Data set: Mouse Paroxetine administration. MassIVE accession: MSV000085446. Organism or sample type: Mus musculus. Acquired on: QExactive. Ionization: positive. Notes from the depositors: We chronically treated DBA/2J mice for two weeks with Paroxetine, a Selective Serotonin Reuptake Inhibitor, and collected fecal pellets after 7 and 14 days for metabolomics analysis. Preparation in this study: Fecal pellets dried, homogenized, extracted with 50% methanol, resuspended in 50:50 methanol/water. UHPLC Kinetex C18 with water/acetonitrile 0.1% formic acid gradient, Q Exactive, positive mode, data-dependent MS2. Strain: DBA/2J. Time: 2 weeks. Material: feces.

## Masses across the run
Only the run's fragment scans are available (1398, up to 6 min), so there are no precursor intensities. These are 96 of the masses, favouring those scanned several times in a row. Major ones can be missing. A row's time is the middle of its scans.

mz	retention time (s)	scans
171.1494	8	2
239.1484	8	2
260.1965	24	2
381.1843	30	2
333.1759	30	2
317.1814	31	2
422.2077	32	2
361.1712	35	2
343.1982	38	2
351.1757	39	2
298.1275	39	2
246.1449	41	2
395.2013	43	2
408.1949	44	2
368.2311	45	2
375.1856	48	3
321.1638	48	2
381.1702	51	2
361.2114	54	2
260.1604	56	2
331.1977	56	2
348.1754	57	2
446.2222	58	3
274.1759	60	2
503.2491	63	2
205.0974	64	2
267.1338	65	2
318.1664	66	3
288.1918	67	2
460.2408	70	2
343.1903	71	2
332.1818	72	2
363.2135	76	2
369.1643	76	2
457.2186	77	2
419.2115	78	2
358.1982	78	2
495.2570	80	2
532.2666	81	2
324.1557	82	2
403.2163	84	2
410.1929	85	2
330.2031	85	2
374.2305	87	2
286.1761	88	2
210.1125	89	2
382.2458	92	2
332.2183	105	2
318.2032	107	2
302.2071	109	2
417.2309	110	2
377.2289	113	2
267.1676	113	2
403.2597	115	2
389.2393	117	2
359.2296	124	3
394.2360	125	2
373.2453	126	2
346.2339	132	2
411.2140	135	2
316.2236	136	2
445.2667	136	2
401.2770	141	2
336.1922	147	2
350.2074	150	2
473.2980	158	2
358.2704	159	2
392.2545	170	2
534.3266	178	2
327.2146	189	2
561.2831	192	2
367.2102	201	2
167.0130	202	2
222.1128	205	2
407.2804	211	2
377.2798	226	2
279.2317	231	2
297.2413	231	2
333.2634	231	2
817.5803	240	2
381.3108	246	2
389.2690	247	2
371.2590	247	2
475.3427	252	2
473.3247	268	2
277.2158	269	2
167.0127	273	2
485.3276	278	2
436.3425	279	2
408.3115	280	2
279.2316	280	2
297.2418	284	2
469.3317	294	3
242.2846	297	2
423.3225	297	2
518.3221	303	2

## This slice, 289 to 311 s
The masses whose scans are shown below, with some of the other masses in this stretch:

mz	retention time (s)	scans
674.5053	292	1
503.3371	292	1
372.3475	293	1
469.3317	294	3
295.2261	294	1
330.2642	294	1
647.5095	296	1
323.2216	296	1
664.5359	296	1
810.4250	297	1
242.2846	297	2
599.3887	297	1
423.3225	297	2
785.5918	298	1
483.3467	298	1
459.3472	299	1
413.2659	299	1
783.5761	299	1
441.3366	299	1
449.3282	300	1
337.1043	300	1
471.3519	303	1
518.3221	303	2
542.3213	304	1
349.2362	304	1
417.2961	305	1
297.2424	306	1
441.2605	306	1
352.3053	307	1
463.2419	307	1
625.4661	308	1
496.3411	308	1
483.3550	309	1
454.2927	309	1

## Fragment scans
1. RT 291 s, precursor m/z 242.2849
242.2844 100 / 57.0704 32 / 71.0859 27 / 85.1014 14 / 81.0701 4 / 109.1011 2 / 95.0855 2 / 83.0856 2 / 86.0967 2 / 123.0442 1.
Composition C16H36N+; not identified further. (p = 1.00). Class: Organonitrogen compounds.
Fragment ions:
- 242.2844: C16H36N+ (precursor)
- 86.0967: C5H12N+
- 85.1014: C6H13+
- 83.0856: C6H11+
- 71.0859: C5H11+
- 57.0704: C4H9+

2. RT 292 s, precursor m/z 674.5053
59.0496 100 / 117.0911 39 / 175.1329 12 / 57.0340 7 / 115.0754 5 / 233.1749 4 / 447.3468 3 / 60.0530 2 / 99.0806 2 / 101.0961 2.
[M+NH4]+ of C33H68O12: PPG (11), CC(O)COC(C)COC(C)COC(C)COC(C)COC(C)COC(C)COC(C)COC(C)COC(C)COC(C)CO. (p = 0.94). Class: Organooxygen compounds.
Ranked candidates for C33H68O12 [M+NH4]+:
- PPG (11), CC(O)COC(C)COC(C)COC(C)COC(C)COC(C)COC(C)COC(C)COC(C)COC(C)COC(C)CO, p=0.94
- other, p=0.06
Fragment ions:
- 233.1749: C12H25O4+
- 175.1329: C9H19O3+
- 117.0911: C6H13O2+
- 115.0754: C6H11O2+
- 59.0496: C3H7O+
- 57.0340: C3H5O+

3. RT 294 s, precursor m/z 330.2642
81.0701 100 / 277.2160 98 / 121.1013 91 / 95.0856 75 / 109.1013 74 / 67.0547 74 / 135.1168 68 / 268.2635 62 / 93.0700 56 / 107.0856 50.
Composition C18H36NO4+; not identified further. (p = 1.00).
Fragment ions:
- 277.2160: C18H29O2+ loss of 2 H2O + NH3
- 268.2635: C17H34NO+ loss of CH2O3
- 135.1168: C10H15+
- 121.1013: C9H13+
- 109.1013: C8H13+
- 107.0856: C8H11+
- 95.0856: C7H11+
- 93.0700: C7H9+
- 81.0701: C6H9+
- 67.0547: C5H7+

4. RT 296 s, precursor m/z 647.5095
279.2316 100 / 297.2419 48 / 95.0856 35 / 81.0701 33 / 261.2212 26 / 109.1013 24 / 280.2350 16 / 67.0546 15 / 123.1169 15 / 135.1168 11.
Composition C36H71O9+; not identified further. Another ion of the same compound would help confirm this. (p = 0.96).
Fragment ions:
- 297.2419: C18H33O3+
- 279.2316: C18H31O2+
- 261.2212: C18H29O+
- 135.1168: C10H15+
- 123.1169: C9H15+
- 109.1013: C8H13+
- 95.0856: C7H11+
- 81.0701: C6H9+
- 67.0546: C5H7+

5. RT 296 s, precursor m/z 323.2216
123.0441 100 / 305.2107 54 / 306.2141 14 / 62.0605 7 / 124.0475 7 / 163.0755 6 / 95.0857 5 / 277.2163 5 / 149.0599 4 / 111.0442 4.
Ion C19H31O4+, likely [M+H]+ of C19H30O4; structure open. (p = 0.98).
Ranked candidates for C19H30O4 [M+H]+:
- O=C(O)CCCCCCCCCCCCc1cc(O)cc(O)c1 (in silico), p=0.17
- other, p=0.83
Fragment ions:
- 305.2107: C19H29O3+ loss of H2O
- 277.2163: C18H29O2+ loss of CH2O2
- 163.0755: C10H11O2+
- 123.0441: C7H7O2+
- 95.0857: C7H11+

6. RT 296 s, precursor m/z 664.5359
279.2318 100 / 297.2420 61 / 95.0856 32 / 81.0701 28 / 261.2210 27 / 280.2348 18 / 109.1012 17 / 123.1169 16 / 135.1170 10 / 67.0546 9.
Ion C36H74NO9+, likely [M+NH4]+ of C36H70O9; structure open. (p = 0.94). Class: Fatty Acyls.
Fragment ions:
- 297.2420: C18H33O3+
- 279.2318: C18H31O2+
- 261.2210: C18H29O+
- 135.1170: C10H15+
- 123.1169: C9H15+
- 109.1012: C8H13+
- 95.0856: C7H11+
- 81.0701: C6H9+
- 67.0546: C5H7+

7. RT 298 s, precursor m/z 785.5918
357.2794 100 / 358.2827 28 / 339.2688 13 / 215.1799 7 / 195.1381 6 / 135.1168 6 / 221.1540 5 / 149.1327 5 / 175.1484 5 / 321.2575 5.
Composition C48H81O8+; not identified further. (p = 1.00). Class: Steroids and steroid derivatives.
Fragment ions:
- 357.2794: C24H37O2+
- 339.2688: C24H35O+
- 321.2575: C24H33+
- 221.1540: C14H21O2+
- 215.1799: C16H23+
- 195.1381: C12H19O2+
- 175.1484: C13H19+
- 149.1327: C11H17+
- 135.1168: C10H15+

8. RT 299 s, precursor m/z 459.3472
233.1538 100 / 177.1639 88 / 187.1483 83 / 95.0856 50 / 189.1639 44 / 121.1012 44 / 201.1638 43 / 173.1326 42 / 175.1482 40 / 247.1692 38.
Ion C29H47O4+, likely [M+H]+ of C29H46O4; structure open. (p = 0.98). Class: Prenol lipids.
Fragment ions:
- 247.1692: C16H23O2+
- 233.1538: C15H21O2+
- 201.1638: C15H21+
- 189.1639: C14H21+
- 187.1483: C14H19+
- 177.1639: C13H21+
- 175.1482: C13H19+
- 173.1326: C13H17+
- 121.1012: C9H13+
- 95.0856: C7H11+

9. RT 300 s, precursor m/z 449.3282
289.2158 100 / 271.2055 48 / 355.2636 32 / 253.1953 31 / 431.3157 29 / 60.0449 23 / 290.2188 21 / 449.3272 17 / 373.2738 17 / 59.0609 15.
Ion C27H45O5+, likely [M+H]+ of C27H44O5; structure open. (p = 0.98).
Fragment ions:
- 449.3272: C27H45O5+ (precursor)
- 431.3157: C27H43O4+ loss of H2O
- 373.2738: C24H37O3+ loss of C3H8O2
- 355.2636: C24H35O2+
- 289.2158: C19H29O2+
- 271.2055: C19H27O+

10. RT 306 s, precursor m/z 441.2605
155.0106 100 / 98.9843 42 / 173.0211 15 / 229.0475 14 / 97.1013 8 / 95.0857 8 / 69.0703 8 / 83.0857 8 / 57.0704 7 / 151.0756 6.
A weak lead: LPG O-14:1, C20H41O8P, [M+H]+. (p = 0.62).
Fragment ions:
- 229.0475: C6H14O7P+
- 173.0211: C3H10O6P+
- 155.0106: C3H8O5P+
- 151.0756: C9H11O2+
- 98.9843: H4O4P+
- 97.1013: C7H13+
- 95.0857: C7H11+
- 83.0857: C6H11+
- 69.0703: C5H9+
- 57.0704: C4H9+

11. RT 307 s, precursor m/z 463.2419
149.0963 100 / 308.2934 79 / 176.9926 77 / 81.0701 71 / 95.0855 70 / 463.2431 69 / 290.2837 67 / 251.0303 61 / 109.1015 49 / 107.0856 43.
Comes out with scan 10, and together they fit one molecule, C20H41O8P, as [M+H]+ there and [M+Na]+ here. Going by this scan only: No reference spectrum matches. No confident formula. Small ions: 109.1015 C8H13+, 107.0856 C8H11+, 95.0855 C7H11+, 81.0701 C6H9+.

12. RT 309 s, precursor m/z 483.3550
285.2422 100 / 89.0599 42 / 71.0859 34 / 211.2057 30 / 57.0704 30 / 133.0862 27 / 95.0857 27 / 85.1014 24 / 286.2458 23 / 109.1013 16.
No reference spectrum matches. Ranked ion formulas (unconfirmed): C25H47N4O5+ 0.15. Small ions: 109.1013 C8H13+, 95.0857 C7H11+, 89.0599 C4H9O2+, 85.1014 C6H13+, 71.0859 C5H11+, 57.0704 C4H9+.

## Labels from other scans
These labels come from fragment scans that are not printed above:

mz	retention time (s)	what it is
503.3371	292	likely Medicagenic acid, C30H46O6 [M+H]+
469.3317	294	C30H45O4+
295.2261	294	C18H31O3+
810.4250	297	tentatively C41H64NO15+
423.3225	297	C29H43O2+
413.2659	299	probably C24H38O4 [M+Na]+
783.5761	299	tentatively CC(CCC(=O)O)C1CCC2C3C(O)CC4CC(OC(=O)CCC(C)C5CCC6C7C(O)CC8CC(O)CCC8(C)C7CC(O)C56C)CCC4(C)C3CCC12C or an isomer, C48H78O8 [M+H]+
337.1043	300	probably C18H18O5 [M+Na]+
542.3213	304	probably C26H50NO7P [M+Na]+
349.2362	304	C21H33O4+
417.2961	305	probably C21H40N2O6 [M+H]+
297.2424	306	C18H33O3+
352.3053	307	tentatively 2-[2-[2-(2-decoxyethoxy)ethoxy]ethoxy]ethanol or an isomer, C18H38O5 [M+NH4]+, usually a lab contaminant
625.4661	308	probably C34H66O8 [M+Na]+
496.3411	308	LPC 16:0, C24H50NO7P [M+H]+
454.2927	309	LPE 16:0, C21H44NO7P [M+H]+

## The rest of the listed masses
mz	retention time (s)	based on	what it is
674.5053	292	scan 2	PPG (11), C33H68O12 [M+NH4]+, usually a lab contaminant
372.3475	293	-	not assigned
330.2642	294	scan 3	C18H36NO4+
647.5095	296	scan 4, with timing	probably [M+H]+ of the molecule that gives 664.5359 (C36H70O9)
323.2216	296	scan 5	probably C19H30O4 [M+H]+
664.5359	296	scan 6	probably C36H70O9 [M+NH4]+
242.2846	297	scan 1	C16H36N+
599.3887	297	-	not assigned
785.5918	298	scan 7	C48H81O8+
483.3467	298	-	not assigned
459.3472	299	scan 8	probably C29H46O4 [M+H]+
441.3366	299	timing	probably [M+H-H2O]+ of the molecule that gives 459.3472 (C29H46O4)
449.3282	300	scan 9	probably C27H44O5 [M+H]+
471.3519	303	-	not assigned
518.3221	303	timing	probably [M+Na]+ of the molecule that gives 496.3411 (LPC 16:0)
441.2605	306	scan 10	tentatively LPG O-14:1, C20H41O8P [M+H]+
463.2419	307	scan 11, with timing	probably [M+Na]+ of the molecule that gives 441.2605 (tentatively LPG O-14:1)
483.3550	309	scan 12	not assigned

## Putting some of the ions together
- At 296 s, 2 masses probably come from one molecule, C36H70O9: 664.5359 [M+NH4]+ and 647.5095 [M+H]+.
- At 299 s, 2 masses probably come from one molecule, C29H46O4: 459.3472 [M+H]+ and 441.3366 [M+H-H2O]+.
- At 306 s, 2 masses probably come from one molecule, tentatively LPG O-14:1 (C20H41O8P): 441.2605 [M+H]+ and 463.2419 [M+Na]+.
- At 308 s, 2 masses probably come from one molecule, LPC 16:0 (C24H50NO7P): 496.3411 [M+H]+ and 518.3221 [M+Na]+.